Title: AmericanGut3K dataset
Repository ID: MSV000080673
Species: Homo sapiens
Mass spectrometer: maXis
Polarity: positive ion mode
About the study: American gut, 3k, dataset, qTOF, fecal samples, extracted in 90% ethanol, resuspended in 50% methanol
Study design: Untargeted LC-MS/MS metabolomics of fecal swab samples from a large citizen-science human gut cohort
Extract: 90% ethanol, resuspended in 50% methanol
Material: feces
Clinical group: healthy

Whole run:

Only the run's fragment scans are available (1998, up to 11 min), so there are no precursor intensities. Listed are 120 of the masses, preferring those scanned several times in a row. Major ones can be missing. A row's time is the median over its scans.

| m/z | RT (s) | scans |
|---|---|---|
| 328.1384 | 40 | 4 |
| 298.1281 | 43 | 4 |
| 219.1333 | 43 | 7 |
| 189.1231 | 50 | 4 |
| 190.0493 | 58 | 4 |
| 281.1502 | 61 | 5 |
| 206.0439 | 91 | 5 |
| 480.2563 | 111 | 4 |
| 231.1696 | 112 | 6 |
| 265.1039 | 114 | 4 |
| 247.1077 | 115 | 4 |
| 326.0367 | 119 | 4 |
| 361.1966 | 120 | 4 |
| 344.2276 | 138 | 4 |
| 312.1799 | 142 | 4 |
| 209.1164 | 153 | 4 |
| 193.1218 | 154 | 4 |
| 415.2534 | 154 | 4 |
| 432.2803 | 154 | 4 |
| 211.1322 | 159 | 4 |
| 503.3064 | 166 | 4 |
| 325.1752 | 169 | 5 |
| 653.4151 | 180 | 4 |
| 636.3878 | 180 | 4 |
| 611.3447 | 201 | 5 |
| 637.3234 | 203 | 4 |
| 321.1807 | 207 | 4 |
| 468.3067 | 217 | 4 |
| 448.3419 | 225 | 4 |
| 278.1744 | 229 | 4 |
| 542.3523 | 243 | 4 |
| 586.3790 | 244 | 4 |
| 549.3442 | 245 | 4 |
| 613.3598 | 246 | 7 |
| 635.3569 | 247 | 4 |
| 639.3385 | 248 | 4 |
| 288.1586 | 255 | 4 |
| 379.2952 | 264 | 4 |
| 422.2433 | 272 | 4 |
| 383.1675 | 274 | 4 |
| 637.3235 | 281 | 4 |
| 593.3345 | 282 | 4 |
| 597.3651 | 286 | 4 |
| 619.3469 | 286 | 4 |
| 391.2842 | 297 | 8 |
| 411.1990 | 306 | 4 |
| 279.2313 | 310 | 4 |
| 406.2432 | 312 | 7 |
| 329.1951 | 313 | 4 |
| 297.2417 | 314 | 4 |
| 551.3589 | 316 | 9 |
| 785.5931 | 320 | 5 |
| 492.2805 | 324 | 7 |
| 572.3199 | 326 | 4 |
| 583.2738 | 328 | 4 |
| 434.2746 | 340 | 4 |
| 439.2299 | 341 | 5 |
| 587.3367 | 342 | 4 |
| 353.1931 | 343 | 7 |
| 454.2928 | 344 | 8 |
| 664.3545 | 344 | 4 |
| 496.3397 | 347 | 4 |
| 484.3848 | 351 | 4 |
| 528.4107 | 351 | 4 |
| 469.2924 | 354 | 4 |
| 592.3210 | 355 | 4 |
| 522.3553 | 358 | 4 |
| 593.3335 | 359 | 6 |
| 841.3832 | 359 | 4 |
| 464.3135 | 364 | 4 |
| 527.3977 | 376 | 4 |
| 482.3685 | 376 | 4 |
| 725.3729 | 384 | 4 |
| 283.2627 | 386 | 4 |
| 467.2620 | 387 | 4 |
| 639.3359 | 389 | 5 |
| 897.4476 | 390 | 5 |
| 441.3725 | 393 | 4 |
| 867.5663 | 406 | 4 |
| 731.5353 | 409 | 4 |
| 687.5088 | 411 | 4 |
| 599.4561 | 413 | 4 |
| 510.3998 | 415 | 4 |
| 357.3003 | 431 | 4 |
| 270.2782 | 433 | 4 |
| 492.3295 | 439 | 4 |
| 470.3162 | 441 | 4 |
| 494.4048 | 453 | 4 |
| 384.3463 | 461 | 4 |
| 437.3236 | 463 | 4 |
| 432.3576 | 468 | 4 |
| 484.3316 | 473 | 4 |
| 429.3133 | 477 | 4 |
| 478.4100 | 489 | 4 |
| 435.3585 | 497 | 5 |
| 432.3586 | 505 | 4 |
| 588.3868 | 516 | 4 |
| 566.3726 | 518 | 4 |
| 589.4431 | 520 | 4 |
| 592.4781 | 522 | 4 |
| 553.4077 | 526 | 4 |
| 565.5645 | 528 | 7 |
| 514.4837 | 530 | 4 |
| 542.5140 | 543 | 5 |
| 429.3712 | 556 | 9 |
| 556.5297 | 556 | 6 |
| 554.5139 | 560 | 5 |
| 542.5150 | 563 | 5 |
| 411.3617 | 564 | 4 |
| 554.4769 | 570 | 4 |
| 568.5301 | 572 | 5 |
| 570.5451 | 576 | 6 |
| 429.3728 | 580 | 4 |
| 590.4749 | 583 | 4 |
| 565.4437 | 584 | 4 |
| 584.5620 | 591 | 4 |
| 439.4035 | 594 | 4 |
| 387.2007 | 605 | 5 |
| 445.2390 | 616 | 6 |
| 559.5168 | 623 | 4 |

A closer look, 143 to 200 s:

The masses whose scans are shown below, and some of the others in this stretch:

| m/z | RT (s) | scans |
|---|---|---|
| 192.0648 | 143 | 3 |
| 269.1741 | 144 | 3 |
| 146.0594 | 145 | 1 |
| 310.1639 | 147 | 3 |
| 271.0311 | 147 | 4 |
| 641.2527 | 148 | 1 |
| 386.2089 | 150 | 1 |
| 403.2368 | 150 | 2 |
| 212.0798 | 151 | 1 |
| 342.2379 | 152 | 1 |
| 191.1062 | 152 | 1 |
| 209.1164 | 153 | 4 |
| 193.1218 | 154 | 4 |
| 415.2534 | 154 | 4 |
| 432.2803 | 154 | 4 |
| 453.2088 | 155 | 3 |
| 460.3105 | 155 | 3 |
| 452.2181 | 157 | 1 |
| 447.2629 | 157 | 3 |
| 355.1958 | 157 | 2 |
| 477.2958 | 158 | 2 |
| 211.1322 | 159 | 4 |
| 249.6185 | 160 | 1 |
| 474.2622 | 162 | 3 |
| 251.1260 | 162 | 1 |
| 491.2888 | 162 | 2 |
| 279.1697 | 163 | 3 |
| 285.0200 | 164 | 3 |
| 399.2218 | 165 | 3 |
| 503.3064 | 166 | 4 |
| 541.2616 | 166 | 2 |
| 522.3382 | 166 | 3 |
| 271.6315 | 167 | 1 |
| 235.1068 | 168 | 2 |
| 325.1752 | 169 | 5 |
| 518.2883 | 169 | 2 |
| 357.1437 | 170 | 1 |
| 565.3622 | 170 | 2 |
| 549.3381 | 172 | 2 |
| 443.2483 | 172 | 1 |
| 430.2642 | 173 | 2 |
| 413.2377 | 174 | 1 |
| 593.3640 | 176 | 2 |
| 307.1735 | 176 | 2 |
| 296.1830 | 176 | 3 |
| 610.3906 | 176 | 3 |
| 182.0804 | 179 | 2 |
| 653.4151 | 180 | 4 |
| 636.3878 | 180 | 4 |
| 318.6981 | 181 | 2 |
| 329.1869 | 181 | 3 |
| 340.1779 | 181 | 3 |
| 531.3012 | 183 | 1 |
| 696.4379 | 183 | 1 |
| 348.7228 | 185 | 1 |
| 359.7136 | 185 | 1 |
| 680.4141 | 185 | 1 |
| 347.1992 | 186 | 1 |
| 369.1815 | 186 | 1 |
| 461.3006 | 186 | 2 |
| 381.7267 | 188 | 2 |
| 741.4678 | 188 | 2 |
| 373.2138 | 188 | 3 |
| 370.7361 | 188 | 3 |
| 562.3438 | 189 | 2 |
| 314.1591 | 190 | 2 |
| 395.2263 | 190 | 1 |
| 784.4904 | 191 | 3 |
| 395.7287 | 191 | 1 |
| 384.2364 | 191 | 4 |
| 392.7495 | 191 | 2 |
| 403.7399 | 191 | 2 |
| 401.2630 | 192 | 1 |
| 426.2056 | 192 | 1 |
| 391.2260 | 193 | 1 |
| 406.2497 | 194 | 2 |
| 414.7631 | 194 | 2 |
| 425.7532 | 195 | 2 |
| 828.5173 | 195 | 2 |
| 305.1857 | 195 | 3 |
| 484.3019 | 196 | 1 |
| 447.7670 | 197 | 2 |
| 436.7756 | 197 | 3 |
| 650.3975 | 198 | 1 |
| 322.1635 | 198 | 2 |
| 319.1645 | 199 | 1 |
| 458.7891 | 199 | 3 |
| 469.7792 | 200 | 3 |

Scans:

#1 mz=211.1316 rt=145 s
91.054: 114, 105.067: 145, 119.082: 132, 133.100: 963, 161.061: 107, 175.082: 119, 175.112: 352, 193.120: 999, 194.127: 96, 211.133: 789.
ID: Precursor loses H2O to 193.120. Ranked ion formulas (unconfirmed): C12H19O3+, score 0.76. The first would be C12H18O3 as [M+H]+. Assuming C12H19O3+: assigned product ions: 193.120 C12H17O2+, 175.112 C12H15O+, 133.100 C10H13+, 91.054 C7H7+. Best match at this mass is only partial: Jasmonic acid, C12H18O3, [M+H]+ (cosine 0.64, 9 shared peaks).

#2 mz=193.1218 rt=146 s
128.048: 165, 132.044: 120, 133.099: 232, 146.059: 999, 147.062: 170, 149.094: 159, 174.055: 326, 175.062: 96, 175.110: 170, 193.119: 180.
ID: Ion formula probably C12H17O2+. This scan alone may not settle the call. Much of the strong signal is not assigned to this ion.

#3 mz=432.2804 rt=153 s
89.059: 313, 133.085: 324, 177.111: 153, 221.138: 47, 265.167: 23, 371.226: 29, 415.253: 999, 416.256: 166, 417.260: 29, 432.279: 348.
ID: [M+NH4]+ of C18H38O10, probably Nonaethylene glycol, OCCOCCOCCOCCOCCOCCOCCOCCOCCO. Class: Organooxygen compounds.
Peak formulas, by exact mass: 89.059: C4H9O2+; 133.085: C6H13O3+; 177.111: C8H17O4+; 221.138: C10H21O5+; 415.253: C18H39O10+ (loss of NH3); 432.279: C18H42NO10+ (precursor)
Structure candidates for C18H38O10 [M+NH4]+, most likely first: Nonaethylene glycol, OCCOCCOCCOCCOCCOCCOCCOCCOCCO (87%); something else (13%)

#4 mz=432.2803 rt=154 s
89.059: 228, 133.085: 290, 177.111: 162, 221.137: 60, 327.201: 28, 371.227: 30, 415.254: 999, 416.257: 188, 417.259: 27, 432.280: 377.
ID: [M+NH4]+ of C18H38O10, probably Nonaethylene glycol, OCCOCCOCCOCCOCCOCCOCCOCCOCCO. Class: Organooxygen compounds.
Peak formulas, by exact mass: 89.059: C4H9O2+; 133.085: C6H13O3+; 177.111: C8H17O4+; 221.137: C10H21O5+; 415.254: C18H39O10+ (loss of NH3); 432.280: C18H42NO10+ (precursor)
Structure candidates for C18H38O10 [M+NH4]+, most likely first: Nonaethylene glycol, OCCOCCOCCOCCOCCOCCOCCOCCOCCO (87%); something else (13%)

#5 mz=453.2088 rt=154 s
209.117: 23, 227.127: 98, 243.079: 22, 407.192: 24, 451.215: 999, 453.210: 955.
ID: Elutes with scan 3, and the two masses fit one molecule, C18H38O10, as [M+NH4]+ there and [M+K]+ here. That would make the ion C18H38KO10+.

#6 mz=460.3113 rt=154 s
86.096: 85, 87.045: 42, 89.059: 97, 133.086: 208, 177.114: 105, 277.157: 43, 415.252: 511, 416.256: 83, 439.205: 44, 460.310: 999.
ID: Ion formula probably C20H46NO10+. Class: Organooxygen compounds. This scan alone may not settle the call.
Peak formulas, by exact mass: 89.059: C4H9O2+; 133.086: C6H13O3+; 177.114: C11H15NO+•; 415.252: C18H39O10+ (loss of C2H7N); 460.310: C20H46NO10+ (precursor)

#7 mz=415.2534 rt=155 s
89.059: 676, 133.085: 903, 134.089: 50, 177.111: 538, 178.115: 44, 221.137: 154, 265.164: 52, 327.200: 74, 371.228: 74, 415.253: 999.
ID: Elutes with scan 3, and the two masses fit one molecule, C18H38O10, as [M+NH4]+ there and [M+H]+ here. Putatively Nonaethylene glycol (C18H38O10, [M+H]+): C(COCCO)OCCOCCOCCOCCOCCOCCOCCO. Belongs to Organooxygen compounds.
Peak formulas, by exact mass: 89.059: C4H9O2+; 133.085: C6H13O3+; 177.111: C8H17O4+; 221.137: C10H21O5+ (loss of C8H18O5); 265.164: C12H25O6+ (loss of C6H14O4); 327.200: C14H31O8+ (loss of C4H8O2); 371.228: C16H35O9+ (loss of C2H4O); 415.253: C18H39O10+ (precursor)

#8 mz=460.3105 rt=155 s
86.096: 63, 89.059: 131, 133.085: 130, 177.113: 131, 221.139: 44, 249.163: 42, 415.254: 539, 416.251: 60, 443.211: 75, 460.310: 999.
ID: Ion formula probably C20H46NO10+. Class: Organooxygen compounds. This scan alone may not settle the call.
Peak formulas, by exact mass: 89.059: C4H9O2+; 133.085: C6H13O3+; 177.113: C11H15NO+•; 221.139: C10H21O5+; 249.163: C19H21+; 415.254: C18H39O10+ (loss of C2H7N); 460.310: C20H46NO10+ (precursor)

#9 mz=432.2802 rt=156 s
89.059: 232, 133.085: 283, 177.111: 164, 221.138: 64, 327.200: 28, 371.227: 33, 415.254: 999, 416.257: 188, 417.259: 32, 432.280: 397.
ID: [M+NH4]+ of C18H38O10, probably Nonaethylene glycol, OCCOCCOCCOCCOCCOCCOCCOCCOCCO. Class: Organooxygen compounds.
Peak formulas, by exact mass: 89.059: C4H9O2+; 133.085: C6H13O3+; 177.111: C8H17O4+; 221.138: C10H21O5+; 415.254: C18H39O10+ (loss of NH3); 432.280: C18H42NO10+ (precursor)
Structure candidates for C18H38O10 [M+NH4]+, most likely first: Nonaethylene glycol, OCCOCCOCCOCCOCCOCCOCCOCCOCCO (87%); something else (13%)

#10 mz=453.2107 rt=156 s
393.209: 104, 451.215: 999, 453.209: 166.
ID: Elutes with scan 3, and together they fit one molecule, C18H38O10, as [M+NH4]+ there and [M+K]+ here. That would make the ion C18H38KO10+.

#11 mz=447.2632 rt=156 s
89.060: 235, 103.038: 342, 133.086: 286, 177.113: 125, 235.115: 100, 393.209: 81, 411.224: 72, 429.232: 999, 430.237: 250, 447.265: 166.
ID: Fragments with one fitting formula: 133.086 C6H13O3+, 103.038 C4H7O3+, 89.060 C4H9O2+. Often a marker: 133.086 (polyethylene glycol unit), 89.060 (polyethylene glycol unit); isomers are possible.

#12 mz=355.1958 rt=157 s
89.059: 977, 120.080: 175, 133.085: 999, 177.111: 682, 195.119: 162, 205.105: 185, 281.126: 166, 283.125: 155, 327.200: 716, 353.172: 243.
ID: Precursor loses CO to 327.200. Fragments with one fitting formula: 120.080 C8H10N+, 89.059 C4H9O2+. Often a marker: 120.080 (phenylalanine immonium), 89.059 (polyethylene glycol unit); isomers are possible.

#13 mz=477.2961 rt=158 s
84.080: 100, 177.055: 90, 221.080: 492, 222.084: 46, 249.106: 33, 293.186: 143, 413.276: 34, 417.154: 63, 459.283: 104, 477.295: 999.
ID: Ion formula probably C26H41N2O6+. This scan alone may not settle the call.
Peak formulas, by exact mass: 84.080: C5H10N+; 221.080: C12H13O4+; 249.106: C9H17N2O6+; 293.186: C16H25N2O3+ (loss of C10H16O3); 413.276: C25H37N2O3+ (loss of CH2O2 + H2O); 459.283: C26H39N2O5+ (loss of H2O); 477.295: C26H41N2O6+ (precursor)

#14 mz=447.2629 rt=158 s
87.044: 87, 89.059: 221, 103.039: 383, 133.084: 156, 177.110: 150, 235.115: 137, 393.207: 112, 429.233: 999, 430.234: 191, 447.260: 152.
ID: Precursor loses NH3 to 430.234. Fragments with one fitting formula: 103.039 C4H7O3+, 89.059 C4H9O2+, 87.044 C4H7O2+. Often a marker: 89.059 (polyethylene glycol unit); isomers are possible.

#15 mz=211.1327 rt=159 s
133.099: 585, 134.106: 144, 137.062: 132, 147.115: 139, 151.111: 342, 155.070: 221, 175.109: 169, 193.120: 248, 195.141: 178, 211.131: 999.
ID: Composition C12H19O3+; not identified further.

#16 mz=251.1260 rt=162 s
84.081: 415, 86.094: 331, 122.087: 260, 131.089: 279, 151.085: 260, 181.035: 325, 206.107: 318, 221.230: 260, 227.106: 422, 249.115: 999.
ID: Fragments with one fitting formula: 84.081 C5H10N+. Often a marker: 84.081 (lysine or pipecolate immonium); isomers are possible.

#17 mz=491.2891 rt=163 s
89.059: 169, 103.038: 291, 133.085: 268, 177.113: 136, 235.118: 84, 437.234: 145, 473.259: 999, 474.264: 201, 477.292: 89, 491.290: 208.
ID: Ion formula probably C28H44O5P+. This spectrum alone may not be enough to confirm it.

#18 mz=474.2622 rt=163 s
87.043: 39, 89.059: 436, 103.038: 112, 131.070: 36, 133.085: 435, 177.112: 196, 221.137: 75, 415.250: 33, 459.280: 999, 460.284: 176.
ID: Fragments with one fitting formula: 103.038 C4H7O3+, 89.059 C4H9O2+. Often a marker: 89.059 (polyethylene glycol unit); isomers are possible.

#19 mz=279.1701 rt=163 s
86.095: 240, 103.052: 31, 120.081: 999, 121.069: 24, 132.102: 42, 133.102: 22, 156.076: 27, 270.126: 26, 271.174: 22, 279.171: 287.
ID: Tentatively H-Phe-Leu-OH, CC(C)CC(NC(=O)C(N)Cc1ccccc1)C(=O)O or a related isomer (C15H22N2O3, [M+H]+). Class: Carboxylic acids and derivatives.
Peak formulas, by exact mass: 86.095: C5H12N+ (loss of C10H11NO3); 120.081: C8H10N+ (loss of C7H13NO3); 132.102: C6H14NO2+ (loss of C9H9NO); 279.171: C15H23N2O3+ (precursor)

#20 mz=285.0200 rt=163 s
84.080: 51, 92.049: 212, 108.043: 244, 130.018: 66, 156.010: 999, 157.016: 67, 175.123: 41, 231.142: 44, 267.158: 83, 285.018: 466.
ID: [M+H]+ of C10H9ClN4O2S, probably Sulfachloropyridazine, Nc1ccc(S(=O)(=O)Nc2ccc(Cl)nn2)cc1. Class: Benzene and substituted derivatives.
Peak formulas, by exact mass: 92.049: C6H6N+ (loss of C4H4ClN3O2S); 108.043: C6H6NO+ (loss of C4H4ClN3OS); 156.010: C6H6NO2S+ (loss of C4H4ClN3); 285.018: C10H10ClN4O2S+ (precursor)
Structure candidates for C10H9ClN4O2S [M+H]+, most likely first: Sulfachloropyridazine, Nc1ccc(S(=O)(=O)Nc2ccc(Cl)nn2)cc1 (86%); Sulfaclozine, Nc1ccc(S(=O)(=O)Nc2cncc(Cl)n2)cc1 (4%); something else (10%)

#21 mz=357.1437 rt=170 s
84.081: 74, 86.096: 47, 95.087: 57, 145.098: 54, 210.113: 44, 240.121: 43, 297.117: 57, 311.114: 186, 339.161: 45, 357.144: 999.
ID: Fragments with one fitting formula: 86.096 C5H12N+, 84.081 C5H10N+. Often a marker: 86.096 (leucine or isoleucine immonium), 84.081 (lysine or pipecolate immonium); isomers are possible.

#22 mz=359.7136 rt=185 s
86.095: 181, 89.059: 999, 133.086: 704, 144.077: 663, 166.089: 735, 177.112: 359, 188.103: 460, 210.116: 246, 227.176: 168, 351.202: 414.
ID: Fragments with one fitting formula: 89.059 C4H9O2+, 86.095 C5H12N+. Often a marker: 89.059 (polyethylene glycol unit), 86.095 (leucine or isoleucine immonium); isomers are possible.

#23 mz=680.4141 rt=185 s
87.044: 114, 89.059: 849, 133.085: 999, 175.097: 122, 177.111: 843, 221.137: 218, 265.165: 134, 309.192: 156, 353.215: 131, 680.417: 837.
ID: Fragments with one fitting formula: 89.059 C4H9O2+, 87.044 C4H7O2+. Often a marker: 89.059 (polyethylene glycol unit); isomers are possible.

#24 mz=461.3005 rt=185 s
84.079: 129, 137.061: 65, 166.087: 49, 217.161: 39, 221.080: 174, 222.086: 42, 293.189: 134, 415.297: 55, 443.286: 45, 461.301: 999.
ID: Ion formula probably C26H41N2O5+.

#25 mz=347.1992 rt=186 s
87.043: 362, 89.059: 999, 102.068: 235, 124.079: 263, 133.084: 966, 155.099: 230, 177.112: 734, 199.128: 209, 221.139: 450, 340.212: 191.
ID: Fragments with one fitting formula: 89.059 C4H9O2+, 87.043 C4H7O2+. Often a marker: 89.059 (polyethylene glycol unit); isomers are possible.

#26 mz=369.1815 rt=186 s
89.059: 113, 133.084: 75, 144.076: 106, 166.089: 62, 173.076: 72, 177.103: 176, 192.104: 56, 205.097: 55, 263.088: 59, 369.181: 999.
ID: Likely formula C21H24N2O4 ([M+H]+, ion C21H25N2O4+).

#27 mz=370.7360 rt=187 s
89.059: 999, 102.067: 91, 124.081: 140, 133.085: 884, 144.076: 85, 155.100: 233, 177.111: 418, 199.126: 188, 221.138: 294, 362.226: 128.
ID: Fragments with one fitting formula: 144.076 C5H10N3O2+, 89.059 C4H9O2+. Often a marker: 89.059 (polyethylene glycol unit); isomers are possible.

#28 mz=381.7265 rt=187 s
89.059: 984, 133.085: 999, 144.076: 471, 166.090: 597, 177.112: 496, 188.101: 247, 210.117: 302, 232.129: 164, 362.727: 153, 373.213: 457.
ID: Fragments with one fitting formula: 89.059 C4H9O2+. Often a marker: 89.059 (polyethylene glycol unit); isomers are possible.

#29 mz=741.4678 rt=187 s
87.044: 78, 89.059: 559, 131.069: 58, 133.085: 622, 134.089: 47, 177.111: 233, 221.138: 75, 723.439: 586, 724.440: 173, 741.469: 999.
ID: Fragments with one fitting formula: 89.059 C4H9O2+, 87.044 C4H7O2+. Often a marker: 89.059 (polyethylene glycol unit); isomers are possible.

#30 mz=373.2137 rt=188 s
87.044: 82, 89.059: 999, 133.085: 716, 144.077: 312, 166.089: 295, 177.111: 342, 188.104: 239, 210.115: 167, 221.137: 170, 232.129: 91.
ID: Likely magnesium adduct ion: MgC11H33N4O8+.

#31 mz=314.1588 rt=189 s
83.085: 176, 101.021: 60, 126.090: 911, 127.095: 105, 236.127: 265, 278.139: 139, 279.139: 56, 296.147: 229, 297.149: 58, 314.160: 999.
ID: Composition C15H24NO6+; not identified further. This scan alone may not settle the call.
Peak formulas, by exact mass: 83.085: C6H11+; 126.090: C7H12NO+ (loss of C8H12O5); 236.127: C13H18NO3+ (loss of C2H6O3); 296.147: C15H22NO5+ (loss of H2O); 314.160: C15H24NO6+ (precursor)

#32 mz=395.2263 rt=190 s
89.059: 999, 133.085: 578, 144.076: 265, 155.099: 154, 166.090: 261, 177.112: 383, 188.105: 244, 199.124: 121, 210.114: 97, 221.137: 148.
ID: Fragments with one fitting formula: 89.059 C4H9O2+. Often a marker: 89.059 (polyethylene glycol unit); isomers are possible.

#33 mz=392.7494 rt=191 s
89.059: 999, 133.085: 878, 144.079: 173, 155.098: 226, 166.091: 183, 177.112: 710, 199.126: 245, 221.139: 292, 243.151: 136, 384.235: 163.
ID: Fragments with one fitting formula: 89.059 C4H9O2+. Often a marker: 89.059 (polyethylene glycol unit); isomers are possible.

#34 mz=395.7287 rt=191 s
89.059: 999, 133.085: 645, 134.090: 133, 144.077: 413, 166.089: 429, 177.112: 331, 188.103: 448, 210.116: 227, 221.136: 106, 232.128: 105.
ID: Fragments with one fitting formula: 89.059 C4H9O2+. Often a marker: 89.059 (polyethylene glycol unit); isomers are possible.

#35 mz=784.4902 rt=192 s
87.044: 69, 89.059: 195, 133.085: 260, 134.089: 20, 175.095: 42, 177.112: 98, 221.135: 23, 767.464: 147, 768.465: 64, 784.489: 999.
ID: [M+NH4]+ of C34H70O18, probably HO-PEG17-OH, OCCOCCOCCOCCOCCOCCOCCOCCOCCOCCOCCOCCOCCOCCOCCOCCOCCO. Class: Organooxygen compounds.
Peak formulas, by exact mass: 87.044: C4H7O2+; 89.059: C4H9O2+; 133.085: C6H13O3+; 175.095: C8H15O4+; 177.112: C8H17O4+; 767.464: C34H71O18+ (loss of NH3); 784.489: C34H74NO18+ (precursor)
Structure candidates for C34H70O18 [M+NH4]+, most likely first: HO-PEG17-OH, OCCOCCOCCOCCOCCOCCOCCOCCOCCOCCOCCOCCOCCOCCOCCOCCOCCO (79%); something else (21%)

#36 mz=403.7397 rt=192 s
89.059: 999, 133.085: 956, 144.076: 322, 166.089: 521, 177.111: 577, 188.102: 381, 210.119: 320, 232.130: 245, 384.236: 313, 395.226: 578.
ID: Fragments with one fitting formula: 144.076 C5H10N3O2+, 89.059 C4H9O2+. Often a marker: 89.059 (polyethylene glycol unit); isomers are possible.

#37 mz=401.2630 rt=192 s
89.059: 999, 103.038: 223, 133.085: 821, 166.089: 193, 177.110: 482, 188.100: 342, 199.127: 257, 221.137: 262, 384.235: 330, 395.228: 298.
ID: Ion formula probably C20H37N2O6+. This scan alone may not settle the call.
Peak formulas, by exact mass: 89.059: C4H9O2+; 103.038: C4H7O3+; 133.085: C6H13O3+; 221.137: C10H21O5+ (loss of C10H16N2O); 384.235: C20H34NO6+ (loss of NH3)

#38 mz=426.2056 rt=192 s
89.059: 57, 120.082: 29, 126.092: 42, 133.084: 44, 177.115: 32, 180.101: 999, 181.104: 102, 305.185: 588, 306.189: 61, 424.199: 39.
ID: Fragments with one fitting formula: 89.059 C4H9O2+. Ranked ion formulas (unconfirmed): C20H32N3O5S+, score 0.11.

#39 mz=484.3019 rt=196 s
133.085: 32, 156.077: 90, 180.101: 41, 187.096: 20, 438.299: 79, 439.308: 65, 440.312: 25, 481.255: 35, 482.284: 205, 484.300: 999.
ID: Not annotated.

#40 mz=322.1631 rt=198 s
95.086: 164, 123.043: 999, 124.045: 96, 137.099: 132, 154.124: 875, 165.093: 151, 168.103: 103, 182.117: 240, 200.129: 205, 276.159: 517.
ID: Fragments with one fitting formula: 95.086 C7H11+.

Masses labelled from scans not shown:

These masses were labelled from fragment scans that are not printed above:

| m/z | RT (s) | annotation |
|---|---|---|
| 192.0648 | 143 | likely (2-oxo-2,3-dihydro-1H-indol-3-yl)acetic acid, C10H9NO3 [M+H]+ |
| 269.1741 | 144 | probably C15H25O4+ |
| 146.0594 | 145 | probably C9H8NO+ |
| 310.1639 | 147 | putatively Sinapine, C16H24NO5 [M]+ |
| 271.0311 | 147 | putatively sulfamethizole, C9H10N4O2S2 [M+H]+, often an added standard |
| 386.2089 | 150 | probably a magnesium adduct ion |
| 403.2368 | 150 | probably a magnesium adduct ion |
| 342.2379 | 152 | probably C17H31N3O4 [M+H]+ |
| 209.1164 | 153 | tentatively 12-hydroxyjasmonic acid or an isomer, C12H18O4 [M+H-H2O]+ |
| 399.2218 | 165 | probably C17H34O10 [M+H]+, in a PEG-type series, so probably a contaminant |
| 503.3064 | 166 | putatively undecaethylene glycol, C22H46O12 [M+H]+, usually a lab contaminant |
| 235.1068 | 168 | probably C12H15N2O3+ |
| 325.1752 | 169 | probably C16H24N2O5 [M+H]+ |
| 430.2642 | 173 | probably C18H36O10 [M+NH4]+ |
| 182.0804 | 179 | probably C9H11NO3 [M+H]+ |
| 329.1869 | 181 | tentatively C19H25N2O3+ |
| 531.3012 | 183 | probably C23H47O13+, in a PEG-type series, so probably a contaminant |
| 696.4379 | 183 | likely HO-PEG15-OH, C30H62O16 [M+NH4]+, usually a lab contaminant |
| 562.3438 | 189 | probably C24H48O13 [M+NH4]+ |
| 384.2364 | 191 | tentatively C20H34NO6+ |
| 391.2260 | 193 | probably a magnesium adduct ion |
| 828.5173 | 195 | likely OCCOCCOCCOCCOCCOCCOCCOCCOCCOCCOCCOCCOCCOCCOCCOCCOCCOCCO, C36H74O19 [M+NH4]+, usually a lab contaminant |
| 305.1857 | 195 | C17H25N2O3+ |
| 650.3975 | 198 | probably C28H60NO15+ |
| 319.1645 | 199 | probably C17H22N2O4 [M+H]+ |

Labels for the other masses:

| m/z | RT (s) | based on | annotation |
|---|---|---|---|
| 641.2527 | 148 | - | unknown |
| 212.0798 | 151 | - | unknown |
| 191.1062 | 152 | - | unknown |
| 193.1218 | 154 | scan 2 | tentatively C12H17O2+ (the spectrum may be mixed) |
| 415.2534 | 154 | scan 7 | putatively Nonaethylene glycol, C18H38O10 [M+H]+, usually a lab contaminant |
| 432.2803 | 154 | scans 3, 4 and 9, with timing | probably [M+NH4]+ of the molecule that gives 415.2534 (putatively Nonaethylene glycol), usually a lab contaminant |
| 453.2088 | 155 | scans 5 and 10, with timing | probably [M+K]+ of the molecule that gives 415.2534 (putatively Nonaethylene glycol), usually a lab contaminant |
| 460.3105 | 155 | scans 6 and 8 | tentatively C20H46NO10+ |
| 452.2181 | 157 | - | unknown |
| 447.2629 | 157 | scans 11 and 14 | unknown |
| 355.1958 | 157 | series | probably an ethoxylated polymer, one of a series with steps of C2H4O |
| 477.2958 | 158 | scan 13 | tentatively C26H41N2O6+ |
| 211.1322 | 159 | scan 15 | probably C12H19O3+ |
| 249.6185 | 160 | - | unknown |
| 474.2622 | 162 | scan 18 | unknown |
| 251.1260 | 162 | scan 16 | unknown |
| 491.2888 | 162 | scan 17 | tentatively C28H44O5P+ |
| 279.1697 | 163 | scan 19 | tentatively H-Phe-Leu-OH or an isomer, C15H22N2O3 [M+H]+ |
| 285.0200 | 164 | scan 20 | likely Sulfachloropyridazine, C10H9ClN4O2S [M+H]+, often an added standard |
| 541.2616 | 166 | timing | probably [M+K]+ of the molecule that gives 503.3064 (putatively undecaethylene glycol), usually a lab contaminant |
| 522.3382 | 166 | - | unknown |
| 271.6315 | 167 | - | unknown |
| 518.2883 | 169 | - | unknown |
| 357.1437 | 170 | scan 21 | unknown |
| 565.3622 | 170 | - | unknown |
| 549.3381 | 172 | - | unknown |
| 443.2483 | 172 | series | probably an ethoxylated polymer, one of a series with steps of C2H4O |
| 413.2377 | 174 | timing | probably [M+H]+ of the molecule that gives 430.2642 (C18H36O10) |
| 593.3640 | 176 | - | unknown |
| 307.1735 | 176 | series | probably an ethoxylated polymer, one of a series with steps of C2H4O |
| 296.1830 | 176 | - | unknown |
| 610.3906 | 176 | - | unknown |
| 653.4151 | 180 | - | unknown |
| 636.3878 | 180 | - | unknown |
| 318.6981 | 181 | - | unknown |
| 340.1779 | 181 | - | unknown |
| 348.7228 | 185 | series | probably an ethoxylated polymer, one of a series with steps of C2H4O |
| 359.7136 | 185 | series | probably an ethoxylated polymer, one of a series with steps of C2H4O |
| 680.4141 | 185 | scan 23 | unknown |
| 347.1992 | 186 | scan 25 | unknown |
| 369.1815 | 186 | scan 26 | probably C21H24N2O4 [M+H]+ |
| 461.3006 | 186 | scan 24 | tentatively C26H41N2O5+ |
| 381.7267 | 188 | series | probably an ethoxylated polymer, one of a series with steps of C2H4O |
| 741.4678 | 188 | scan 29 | unknown |
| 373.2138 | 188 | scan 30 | probably a magnesium adduct ion, in a PEG-type series, so probably a contaminant |
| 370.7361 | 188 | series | probably an ethoxylated polymer, one of a series with steps of C2H4O |
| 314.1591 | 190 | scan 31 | probably C15H24NO6+ |
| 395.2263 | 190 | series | probably an ethoxylated polymer, one of a series with steps of C2H4O |
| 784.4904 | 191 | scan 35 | likely HO-PEG17-OH, C34H70O18 [M+NH4]+, usually a lab contaminant |
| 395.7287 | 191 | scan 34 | unknown |
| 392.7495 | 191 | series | probably an ethoxylated polymer, one of a series with steps of C2H4O |
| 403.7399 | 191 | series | probably an ethoxylated polymer, one of a series with steps of C2H4O |
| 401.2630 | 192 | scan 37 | tentatively C20H37N2O6+ |
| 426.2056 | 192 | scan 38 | unknown |
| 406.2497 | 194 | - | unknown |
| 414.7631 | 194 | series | probably an ethoxylated polymer, one of a series with steps of C2H4O |
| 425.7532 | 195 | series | probably an ethoxylated polymer, one of a series with steps of C2H4O |
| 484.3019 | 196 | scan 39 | unknown |
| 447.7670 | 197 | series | probably an ethoxylated polymer, one of a series with steps of C2H4O |
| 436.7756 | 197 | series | probably an ethoxylated polymer, one of a series with steps of C2H4O |
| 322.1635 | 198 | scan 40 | unknown |
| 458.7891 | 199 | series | probably an ethoxylated polymer, one of a series with steps of C2H4O |
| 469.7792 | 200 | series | probably an ethoxylated polymer, one of a series with steps of C2H4O |

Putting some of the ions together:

- At 154 s, 3 masses probably come from one molecule, putatively Nonaethylene glycol (C18H38O10), usually a lab contaminant: 415.2534 [M+H]+, 432.2803 [M+NH4]+ and 453.2088 [M+K]+.
- At 166 s, 2 masses probably come from one molecule, putatively undecaethylene glycol (C22H46O12), usually a lab contaminant: 503.3064 [M+H]+ and 541.2616 [M+K]+.
- At 173 s, 2 masses probably come from one molecule, C18H36O10: 430.2642 [M+NH4]+ and 413.2377 [M+H]+.